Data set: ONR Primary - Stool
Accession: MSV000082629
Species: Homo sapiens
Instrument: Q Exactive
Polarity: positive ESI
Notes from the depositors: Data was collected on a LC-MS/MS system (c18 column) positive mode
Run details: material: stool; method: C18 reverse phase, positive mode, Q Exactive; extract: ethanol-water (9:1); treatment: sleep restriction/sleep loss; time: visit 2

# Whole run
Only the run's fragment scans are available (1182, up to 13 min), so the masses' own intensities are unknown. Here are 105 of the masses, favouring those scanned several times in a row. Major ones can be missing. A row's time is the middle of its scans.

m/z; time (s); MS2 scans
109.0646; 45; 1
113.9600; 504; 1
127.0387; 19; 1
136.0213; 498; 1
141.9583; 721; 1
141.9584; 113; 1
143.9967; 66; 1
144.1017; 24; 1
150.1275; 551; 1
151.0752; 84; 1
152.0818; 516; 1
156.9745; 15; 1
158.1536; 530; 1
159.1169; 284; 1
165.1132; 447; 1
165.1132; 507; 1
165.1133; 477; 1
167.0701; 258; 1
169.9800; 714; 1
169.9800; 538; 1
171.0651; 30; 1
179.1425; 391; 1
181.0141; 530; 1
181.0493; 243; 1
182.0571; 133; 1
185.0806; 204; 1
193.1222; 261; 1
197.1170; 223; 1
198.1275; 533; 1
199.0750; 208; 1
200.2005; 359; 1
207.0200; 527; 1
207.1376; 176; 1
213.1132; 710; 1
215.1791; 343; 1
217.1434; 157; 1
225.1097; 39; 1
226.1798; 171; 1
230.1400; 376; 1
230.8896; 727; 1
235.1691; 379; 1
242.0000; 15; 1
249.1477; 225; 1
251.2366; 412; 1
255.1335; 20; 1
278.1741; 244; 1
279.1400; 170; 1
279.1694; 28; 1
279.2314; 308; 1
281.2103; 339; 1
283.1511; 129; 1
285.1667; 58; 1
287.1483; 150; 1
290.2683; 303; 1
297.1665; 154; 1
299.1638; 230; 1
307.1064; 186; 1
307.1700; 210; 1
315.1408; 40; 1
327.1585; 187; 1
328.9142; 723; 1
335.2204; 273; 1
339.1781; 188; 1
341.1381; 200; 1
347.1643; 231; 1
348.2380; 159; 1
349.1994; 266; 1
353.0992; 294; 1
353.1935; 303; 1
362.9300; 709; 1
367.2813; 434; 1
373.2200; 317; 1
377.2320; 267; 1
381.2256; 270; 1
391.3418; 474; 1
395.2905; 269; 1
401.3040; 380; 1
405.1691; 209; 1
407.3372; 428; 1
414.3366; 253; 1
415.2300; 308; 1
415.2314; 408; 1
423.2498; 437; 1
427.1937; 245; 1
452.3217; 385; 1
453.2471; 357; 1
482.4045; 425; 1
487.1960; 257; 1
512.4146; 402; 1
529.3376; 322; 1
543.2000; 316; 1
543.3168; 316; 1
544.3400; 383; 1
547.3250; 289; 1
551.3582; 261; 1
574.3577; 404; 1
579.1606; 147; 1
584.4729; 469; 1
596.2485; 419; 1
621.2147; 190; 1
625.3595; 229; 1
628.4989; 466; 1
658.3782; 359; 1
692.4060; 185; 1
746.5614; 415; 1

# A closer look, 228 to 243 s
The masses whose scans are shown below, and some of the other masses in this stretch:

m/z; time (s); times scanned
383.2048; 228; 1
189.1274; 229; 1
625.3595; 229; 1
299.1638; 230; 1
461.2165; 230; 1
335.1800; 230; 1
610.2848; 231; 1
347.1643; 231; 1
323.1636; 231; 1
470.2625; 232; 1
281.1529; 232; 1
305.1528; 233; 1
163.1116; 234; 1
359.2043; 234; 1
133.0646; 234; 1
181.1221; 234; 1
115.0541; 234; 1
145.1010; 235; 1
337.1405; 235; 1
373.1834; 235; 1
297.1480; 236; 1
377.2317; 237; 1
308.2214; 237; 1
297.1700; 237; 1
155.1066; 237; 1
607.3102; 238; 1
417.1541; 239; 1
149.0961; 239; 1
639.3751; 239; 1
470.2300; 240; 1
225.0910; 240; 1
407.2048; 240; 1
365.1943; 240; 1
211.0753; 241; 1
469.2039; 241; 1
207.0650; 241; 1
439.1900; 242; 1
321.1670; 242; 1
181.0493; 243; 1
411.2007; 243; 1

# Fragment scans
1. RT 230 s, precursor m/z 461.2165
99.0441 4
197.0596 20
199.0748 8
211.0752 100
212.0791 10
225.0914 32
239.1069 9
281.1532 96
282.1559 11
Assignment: Likely formula C25H32O8 ([M+H]+, ion C25H33O8+). Confidence 0.87.
Structure candidates for C25H32O8 [M+H]+, most likely first:
- OCC1OC(OC2CCCCc3ccc(O)c(c3)-c3cc(ccc3O)CC2)C(O)C(O)C1O: 0.24
- something else: 0.76
Annotated peaks:
- 99.0441 = C5H7O2+
- 197.0596 = C13H9O2+
- 199.0748 = C13H11O2+
- 211.0752 = C14H11O2+
- 225.0914 = C15H13O2+
- 239.1069 = C16H15O2+
- 281.1532 = C19H21O2+

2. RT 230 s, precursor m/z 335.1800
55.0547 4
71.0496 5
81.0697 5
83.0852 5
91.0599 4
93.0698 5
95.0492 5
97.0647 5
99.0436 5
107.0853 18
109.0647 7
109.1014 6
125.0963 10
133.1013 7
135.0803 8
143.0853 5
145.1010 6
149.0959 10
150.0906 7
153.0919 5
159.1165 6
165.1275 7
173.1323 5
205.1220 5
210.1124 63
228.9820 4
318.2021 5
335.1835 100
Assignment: Small ions: 173.1323 C13H17+, 165.1275 C11H17O+, 159.1165 C12H15+, 149.0959 C10H13O+, 145.1010 C11H13+, 143.0853 C11H11+, 135.0803 C9H11O+, 133.1013 C10H13+, 125.0963 C8H13O+, 109.1014 C8H13+, 109.0647 C7H9O+, 107.0853 C8H11+, 99.0436 C5H7O2+, 97.0647 C6H9O+, 95.0492 C6H7O+, 93.0698 C7H9+, 83.0852 C6H11+, 81.0697 C6H9+, 71.0496 C4H7O+, 55.0547 C4H7+. Formula candidates: C14H27N2O7+ 0.20. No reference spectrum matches.

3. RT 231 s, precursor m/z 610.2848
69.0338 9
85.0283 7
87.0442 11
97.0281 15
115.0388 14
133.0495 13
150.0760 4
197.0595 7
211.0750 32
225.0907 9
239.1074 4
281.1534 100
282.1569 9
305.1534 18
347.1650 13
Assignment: [M+NH4]+ of C30H40O12; a weak lead is Aceroside III, OCC1(O)COC(OCC2OC(OC3CCCCc4ccc(O)c(c4)Oc4ccc(cc4)CC3)C(O)C(O)C2O)C1O or something close to it. Confidence 0.52.
Structure candidates for C30H40O12 [M+NH4]+, most likely first:
- Aceroside III, OCC1(O)COC(OCC2OC(OC3CCCCc4ccc(O)c(c4)Oc4ccc(cc4)CC3)C(O)C(O)C2O)C1O: 0.34
- OCC1(O)COC(OCC2OC(OC3CCCCc4ccc(O)c(c4)Oc4cccc(c4)CC3)C(O)C(O)C2O)C1O: 0.13
- something else: 0.53
Annotated peaks:
- 69.0338 = C4H5O+
- 85.0283 = C4H5O2+
- 87.0442 = C4H7O2+
- 97.0281 = C5H5O2+
- 115.0388 = C5H7O3+
- 133.0495 = C5H9O4+
- 150.0760 = C5H12NO4+
- 197.0595 = C13H9O2+
- 211.0750 = C14H11O2+
- 225.0907 = C15H13O2+
- 239.1074 = C16H15O2+
- 281.1534 = C19H21O2+
- 305.1534 = C21H21O2+

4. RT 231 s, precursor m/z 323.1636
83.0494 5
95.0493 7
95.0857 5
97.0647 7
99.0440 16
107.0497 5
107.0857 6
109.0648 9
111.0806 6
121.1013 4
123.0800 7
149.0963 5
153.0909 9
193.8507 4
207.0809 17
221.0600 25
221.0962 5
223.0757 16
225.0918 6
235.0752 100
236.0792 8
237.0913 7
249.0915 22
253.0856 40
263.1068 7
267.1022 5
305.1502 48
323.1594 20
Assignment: Likely formula C21H22O3 ([M+H]+, ion C21H23O3+). Confidence 0.70.
Annotated peaks:
- 83.0494 = C5H7O+
- 95.0493 = C6H7O+
- 95.0857 = C7H11+
- 97.0647 = C6H9O+
- 99.0440 = C5H7O2+
- 107.0497 = C7H7O+
- 107.0857 = C8H11+
- 109.0648 = C7H9O+
- 111.0806 = C7H11O+
- 121.1013 = C9H13+
- 123.0800 = C8H11O+
- 149.0963 = C10H13O+
- 153.0909 = C9H13O2+
- 207.0809 = C15H11O+
- 221.0600 = C15H9O2+
- 221.0962 = C16H13O+
- 223.0757 = C15H11O2+
- 225.0918 = C15H13O2+
- 235.0752 = C16H11O2+
- 237.0913 = C16H13O2+
- 249.0915 = C17H13O2+
- 253.0856 = C16H13O3+
- 263.1068 = C18H15O2+
- 267.1022 = C17H15O3+

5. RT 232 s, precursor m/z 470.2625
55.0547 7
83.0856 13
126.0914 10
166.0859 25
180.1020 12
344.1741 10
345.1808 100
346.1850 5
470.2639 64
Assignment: Small ions: 126.0914 C7H12NO+, 83.0856 C6H11+, 55.0547 C4H7+. No confident formula. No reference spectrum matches.

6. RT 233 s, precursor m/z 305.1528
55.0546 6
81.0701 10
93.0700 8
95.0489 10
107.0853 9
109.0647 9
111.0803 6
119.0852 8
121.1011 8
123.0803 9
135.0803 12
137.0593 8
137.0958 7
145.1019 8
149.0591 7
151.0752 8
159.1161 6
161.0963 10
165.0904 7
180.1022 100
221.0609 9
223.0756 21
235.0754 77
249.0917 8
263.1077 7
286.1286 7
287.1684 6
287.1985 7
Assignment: Appears at about the same time as scan 4, and together they fit one molecule, C21H22O3, as [M+H]+ there and [M+H-H2O]+ here. So this ion is probably C21H21O2+.
Annotated peaks:
- 55.0546 = C4H7+
- 81.0701 = C6H9+
- 93.0700 = C7H9+
- 95.0489 = C6H7O+
- 107.0853 = C8H11+
- 109.0647 = C7H9O+
- 111.0803 = C7H11O+
- 119.0852 = C9H11+
- 121.1011 = C9H13+
- 123.0803 = C8H11O+
- 135.0803 = C9H11O+
- 137.0593 = C8H9O2+
- 137.0958 = C9H13O+
- 145.1019 = C11H13+
- 149.0591 = C9H9O2+
- 151.0752 = C9H11O2+
- 159.1161 = C12H15+
- 161.0963 = C11H13O+
- 165.0904 = C10H13O2+
- 223.0756 = C15H11O2+
- 235.0754 = C16H11O2+
- 249.0917 = C17H13O2+

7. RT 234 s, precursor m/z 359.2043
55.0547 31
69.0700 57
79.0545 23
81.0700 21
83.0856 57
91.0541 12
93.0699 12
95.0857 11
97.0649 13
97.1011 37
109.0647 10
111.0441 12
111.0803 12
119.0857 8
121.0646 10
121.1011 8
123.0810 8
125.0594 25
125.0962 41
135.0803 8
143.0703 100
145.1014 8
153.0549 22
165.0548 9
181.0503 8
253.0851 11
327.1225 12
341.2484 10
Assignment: Tentative composition C18H31O7+. A better scan would help confirm this. Confidence 0.73.
Annotated peaks:
- 55.0547 = C4H7+
- 69.0700 = C5H9+
- 79.0545 = C6H7+
- 81.0700 = C6H9+
- 83.0856 = C6H11+
- 91.0541 = C7H7+
- 93.0699 = C7H9+
- 95.0857 = C7H11+
- 97.0649 = C6H9O+
- 97.1011 = C7H13+
- 109.0647 = C7H9O+
- 111.0441 = C6H7O2+
- 111.0803 = C7H11O+
- 119.0857 = C9H11+
- 121.0646 = C8H9O+
- 121.1011 = C9H13+
- 123.0810 = C8H11O+
- 125.0594 = C7H9O2+
- 125.0962 = C8H13O+
- 135.0803 = C9H11O+
- 143.0703 = C7H11O3+
- 145.1014 = C11H13+
- 153.0549 = C8H9O3+
- 165.0548 = C9H9O3+
- 181.0503 = C9H9O4+

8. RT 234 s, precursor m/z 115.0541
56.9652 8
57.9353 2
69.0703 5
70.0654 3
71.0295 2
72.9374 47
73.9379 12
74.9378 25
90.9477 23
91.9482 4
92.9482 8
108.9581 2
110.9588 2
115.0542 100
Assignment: Composition C9H7+; not identified further. This ion alone may not settle the call.

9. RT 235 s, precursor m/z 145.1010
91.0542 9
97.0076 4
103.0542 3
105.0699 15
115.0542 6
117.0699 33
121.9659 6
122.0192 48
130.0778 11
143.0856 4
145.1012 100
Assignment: Composition C11H13+; not identified further. Confidence 1.00.
Structure candidates for C11H14O [M+H-H2O]+, most likely first:
- 4-methyl-1,2,3,4-tetrahydronaphthalen-1-ol, CC1CCC(O)c2ccccc21: 0.07
- 1-methyl-3,4-dihydro-2H-naphthalen-1-ol, CC1(O)CCCc2ccccc21: 0.07
- 2,2-dimethyl-1,3-dihydroinden-1-ol, CC1(C)Cc2ccccc2C1O: 0.03
- something else: 0.83
Annotated peaks:
- 91.0542 = C7H7+
- 103.0542 = C8H7+
- 105.0699 = C8H9+
- 115.0542 = C9H7+
- 117.0699 = C9H9+
- 130.0778 = C10H10+•
- 145.1012 = precursor

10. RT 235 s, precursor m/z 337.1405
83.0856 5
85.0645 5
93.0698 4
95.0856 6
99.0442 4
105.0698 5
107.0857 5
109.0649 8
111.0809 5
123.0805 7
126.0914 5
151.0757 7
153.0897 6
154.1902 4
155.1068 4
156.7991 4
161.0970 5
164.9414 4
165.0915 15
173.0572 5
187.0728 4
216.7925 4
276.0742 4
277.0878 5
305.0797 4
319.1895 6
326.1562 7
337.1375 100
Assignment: Small ions: 155.1068 C9H15O2+, 151.0757 C9H11O2+, 126.0914 C7H12NO+, 123.0805 C8H11O+, 111.0809 C7H11O+, 109.0649 C7H9O+, 107.0857 C8H11+, 105.0698 C8H9+, 99.0442 C5H7O2+, 95.0856 C7H11+, 93.0698 C7H9+, 85.0645 C5H9O+, 83.0856 C6H11+. No confident formula. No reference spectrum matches.

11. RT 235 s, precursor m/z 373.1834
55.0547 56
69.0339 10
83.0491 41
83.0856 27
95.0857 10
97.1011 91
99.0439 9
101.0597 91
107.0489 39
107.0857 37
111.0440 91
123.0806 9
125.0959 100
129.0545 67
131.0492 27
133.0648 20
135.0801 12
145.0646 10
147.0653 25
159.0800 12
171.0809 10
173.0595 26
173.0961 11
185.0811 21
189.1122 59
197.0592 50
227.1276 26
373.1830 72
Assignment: Small ions: 147.0653 C6H11O4+, 135.0801 C9H11O+, 129.0545 C6H9O3+, 125.0959 C8H13O+, 123.0806 C8H11O+, 111.0440 C6H7O2+, 107.0857 C8H11+, 107.0489 C7H7O+, 101.0597 C5H9O2+, 99.0439 C5H7O2+, 97.1011 C7H13+, 95.0857 C7H11+, 83.0856 C6H11+, 83.0491 C5H7O+, 69.0339 C4H5O+, 55.0547 C4H7+. No confident formula. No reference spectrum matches.

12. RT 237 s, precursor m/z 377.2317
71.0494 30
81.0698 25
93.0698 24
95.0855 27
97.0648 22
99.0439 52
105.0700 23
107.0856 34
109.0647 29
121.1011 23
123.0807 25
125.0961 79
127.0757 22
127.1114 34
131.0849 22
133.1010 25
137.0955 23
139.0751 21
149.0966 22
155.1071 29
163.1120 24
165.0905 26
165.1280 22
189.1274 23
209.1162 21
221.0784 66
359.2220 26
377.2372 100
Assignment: Tentative composition C22H33O5+. Confidence 0.84.
Annotated peaks:
- 71.0494 = C4H7O+
- 81.0698 = C6H9+
- 93.0698 = C7H9+
- 95.0855 = C7H11+
- 97.0648 = C6H9O+
- 99.0439 = C5H7O2+
- 105.0700 = C8H9+
- 107.0856 = C8H11+
- 109.0647 = C7H9O+
- 121.1011 = C9H13+
- 123.0807 = C8H11O+
- 125.0961 = C8H13O+
- 127.0757 = C7H11O2+
- 127.1114 = C8H15O+
- 131.0849 = C10H11+
- 133.1010 = C10H13+
- 137.0955 = C9H13O+
- 139.0751 = C8H11O2+
- 149.0966 = C10H13O+
- 155.1071 = C9H15O2+
- 163.1120 = C11H15O+
- 165.0905 = C10H13O2+
- 165.1280 = C11H17O+
- 189.1274 = C13H17O+
- 209.1162 = C12H17O3+
- 359.2220 = C22H31O4+

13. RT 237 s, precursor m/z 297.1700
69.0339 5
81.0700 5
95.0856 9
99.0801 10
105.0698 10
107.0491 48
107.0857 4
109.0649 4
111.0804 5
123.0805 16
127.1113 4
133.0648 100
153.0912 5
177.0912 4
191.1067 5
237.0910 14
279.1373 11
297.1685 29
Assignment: Tentative composition C16H25O5+. A better scan would help confirm this. Confidence 0.85.
Annotated peaks:
- 69.0339 = C4H5O+
- 81.0700 = C6H9+
- 95.0856 = C7H11+
- 99.0801 = C6H11O+
- 105.0698 = C8H9+
- 107.0491 = C7H7O+
- 107.0857 = C8H11+
- 109.0649 = C7H9O+
- 111.0804 = C7H11O+
- 123.0805 = C8H11O+
- 127.1113 = C8H15O+
- 133.0648 = C9H9O+
- 153.0912 = C9H13O2+
- 177.0912 = C11H13O2+
- 191.1067 = C12H15O2+
- 297.1685 = precursor

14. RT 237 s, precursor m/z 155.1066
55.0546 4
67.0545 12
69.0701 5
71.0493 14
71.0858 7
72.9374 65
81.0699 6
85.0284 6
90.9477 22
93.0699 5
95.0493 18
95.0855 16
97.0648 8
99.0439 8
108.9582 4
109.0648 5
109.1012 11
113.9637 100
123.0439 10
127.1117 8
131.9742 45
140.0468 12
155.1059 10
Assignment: Likely formula C9H14O2 ([M+H]+, ion C9H15O2+). Much of the strong signal is not assigned to this ion.

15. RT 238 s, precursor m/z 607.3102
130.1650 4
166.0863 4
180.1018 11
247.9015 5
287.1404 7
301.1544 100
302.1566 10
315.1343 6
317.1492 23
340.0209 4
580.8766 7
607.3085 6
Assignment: Likely formula C33H42N4O7 ([M+H]+, ion C33H43N4O7+). Confidence 0.73.
Annotated peaks:
- 166.0863 = C9H12NO2+
- 180.1018 = C10H14NO2+
- 301.1544 = C17H21N2O3+
- 315.1343 = C17H19N2O4+
- 317.1492 = C17H21N2O4+
- 607.3085 = precursor

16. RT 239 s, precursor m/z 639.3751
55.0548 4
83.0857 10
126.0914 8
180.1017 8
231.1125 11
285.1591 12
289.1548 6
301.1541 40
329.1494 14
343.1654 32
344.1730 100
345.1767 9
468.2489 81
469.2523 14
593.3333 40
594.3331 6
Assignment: Tentative composition C35H51N4O7+. Confidence 0.77. Class: Tetrapyrroles and derivatives.
Annotated peaks:
- 55.0548 = C4H7+
- 83.0857 = C6H11+
- 126.0914 = C7H12NO+
- 180.1017 = C10H14NO2+
- 231.1125 = C13H15N2O2+
- 285.1591 = C17H21N2O2+
- 289.1548 = C16H21N2O3+
- 301.1541 = C17H21N2O3+
- 329.1494 = C18H21N2O4+
- 343.1654 = C19H23N2O4+
- 344.1730 = C19H24N2O4+•
- 468.2489 = C26H34N3O5+
- 593.3333 = C33H45N4O6+

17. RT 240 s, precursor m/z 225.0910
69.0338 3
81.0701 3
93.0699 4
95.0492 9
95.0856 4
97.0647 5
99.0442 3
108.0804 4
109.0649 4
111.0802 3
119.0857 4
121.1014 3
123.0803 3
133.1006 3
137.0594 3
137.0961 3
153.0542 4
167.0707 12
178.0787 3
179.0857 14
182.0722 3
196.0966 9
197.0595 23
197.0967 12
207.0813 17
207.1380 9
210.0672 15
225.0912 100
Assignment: Composition C15H13O2+; not identified further.

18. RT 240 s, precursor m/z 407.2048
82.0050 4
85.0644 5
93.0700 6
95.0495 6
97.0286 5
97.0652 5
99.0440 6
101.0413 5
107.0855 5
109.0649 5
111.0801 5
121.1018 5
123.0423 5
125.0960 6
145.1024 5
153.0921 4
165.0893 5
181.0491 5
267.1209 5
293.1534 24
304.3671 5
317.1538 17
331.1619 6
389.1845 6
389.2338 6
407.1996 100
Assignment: Small ions: 125.0960 C8H13O+, 111.0801 C7H11O+, 109.0649 C7H9O+, 107.0855 C8H11+, 99.0440 C5H7O2+, 97.0652 C6H9O+, 97.0286 C5H5O2+, 95.0495 C6H7O+, 93.0700 C7H9+, 85.0644 C5H9O+. No confident formula. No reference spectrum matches.

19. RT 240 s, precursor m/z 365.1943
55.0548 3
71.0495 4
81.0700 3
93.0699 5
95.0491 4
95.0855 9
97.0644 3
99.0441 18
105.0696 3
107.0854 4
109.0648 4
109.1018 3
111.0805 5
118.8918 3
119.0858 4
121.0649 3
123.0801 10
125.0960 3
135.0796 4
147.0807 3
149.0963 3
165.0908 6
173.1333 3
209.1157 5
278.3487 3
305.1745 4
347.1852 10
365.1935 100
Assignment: Tentative composition C20H29O6+. Confidence 0.50.
Annotated peaks:
- 55.0548 = C4H7+
- 71.0495 = C4H7O+
- 81.0700 = C6H9+
- 93.0699 = C7H9+
- 95.0491 = C6H7O+
- 95.0855 = C7H11+
- 97.0644 = C6H9O+
- 99.0441 = C5H7O2+
- 105.0696 = C8H9+
- 107.0854 = C8H11+
- 109.0648 = C7H9O+
- 109.1018 = C8H13+
- 111.0805 = C7H11O+
- 119.0858 = C9H11+
- 121.0649 = C8H9O+
- 123.0801 = C8H11O+
- 125.0960 = C8H13O+
- 135.0796 = C9H11O+
- 147.0807 = C10H11O+
- 149.0963 = C10H13O+
- 165.0908 = C10H13O2+
- 173.1333 = C13H17+
- 305.1745 = C18H25O4+
- 347.1852 = C20H27O5+
- 365.1935 = precursor

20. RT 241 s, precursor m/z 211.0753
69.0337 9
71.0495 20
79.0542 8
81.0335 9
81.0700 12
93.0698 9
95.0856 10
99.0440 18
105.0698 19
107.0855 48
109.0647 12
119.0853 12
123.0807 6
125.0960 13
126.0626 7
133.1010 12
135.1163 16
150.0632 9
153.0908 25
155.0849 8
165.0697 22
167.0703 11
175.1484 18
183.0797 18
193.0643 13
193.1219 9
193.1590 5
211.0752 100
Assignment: Composition C14H11O2+; not identified further.

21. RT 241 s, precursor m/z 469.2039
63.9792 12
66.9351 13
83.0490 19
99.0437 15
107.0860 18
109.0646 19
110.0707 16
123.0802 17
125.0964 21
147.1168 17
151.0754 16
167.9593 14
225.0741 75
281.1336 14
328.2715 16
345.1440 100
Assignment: Small ions: 151.0754 C9H11O2+, 147.1168 C11H15+, 125.0964 C8H13O+, 123.0802 C8H11O+, 110.0707 C5H8N3+, 109.0646 C7H9O+, 107.0860 C8H11+, 99.0437 C5H7O2+, 83.0490 C5H7O+. Commonly read as 110.0707 (histidine immonium), though other structures fit. Formula candidates: C19H29N6O8+ 0.08. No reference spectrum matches.

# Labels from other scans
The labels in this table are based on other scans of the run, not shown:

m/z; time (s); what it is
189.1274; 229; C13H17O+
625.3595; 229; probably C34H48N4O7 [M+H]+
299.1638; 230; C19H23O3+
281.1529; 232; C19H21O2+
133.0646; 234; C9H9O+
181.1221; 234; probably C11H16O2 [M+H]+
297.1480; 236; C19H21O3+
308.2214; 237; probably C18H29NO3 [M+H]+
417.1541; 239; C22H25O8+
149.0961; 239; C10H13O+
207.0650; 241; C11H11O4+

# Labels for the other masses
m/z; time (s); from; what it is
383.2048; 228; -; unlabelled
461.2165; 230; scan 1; probably C25H32O8 [M+H]+
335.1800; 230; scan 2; unlabelled
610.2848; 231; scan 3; tentatively Aceroside III or an isomer, C30H40O12 [M+NH4]+
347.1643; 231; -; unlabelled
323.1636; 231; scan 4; probably C21H22O3 [M+H]+
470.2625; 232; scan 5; unlabelled
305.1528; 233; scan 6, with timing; probably [M+H-H2O]+ of the molecule that gives 323.1636 (C21H22O3)
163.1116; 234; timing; probably [M+H-H2O]+ of the molecule that gives 181.1221 (C11H16O2)
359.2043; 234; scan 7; tentatively C18H31O7+
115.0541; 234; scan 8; probably C9H7+
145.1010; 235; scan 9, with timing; probably [M+H-2H2O]+ of the molecule that gives 181.1221 (C11H16O2)
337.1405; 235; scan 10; unlabelled
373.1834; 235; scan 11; unlabelled
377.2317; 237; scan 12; tentatively C22H33O5+
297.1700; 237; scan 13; tentatively C16H25O5+
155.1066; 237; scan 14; probably C9H14O2 [M+H]+ (the spectrum may be mixed)
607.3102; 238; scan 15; probably C33H42N4O7 [M+H]+
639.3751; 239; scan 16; tentatively C35H51N4O7+
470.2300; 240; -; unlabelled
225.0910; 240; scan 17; probably C15H13O2+
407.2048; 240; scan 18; unlabelled
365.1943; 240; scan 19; tentatively C20H29O6+
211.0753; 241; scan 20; probably C14H11O2+
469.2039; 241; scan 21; unlabelled
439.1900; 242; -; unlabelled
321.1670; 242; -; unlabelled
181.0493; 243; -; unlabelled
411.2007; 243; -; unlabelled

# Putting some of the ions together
- At 231 s, 2 masses probably come from one molecule, C21H22O3: 323.1636 [M+H]+ and 305.1528 [M+H-H2O]+.
- At 234 s, 3 masses probably come from one molecule, C11H16O2: 181.1221 [M+H]+, 163.1116 [M+H-H2O]+ and 145.1010 [M+H-2H2O]+.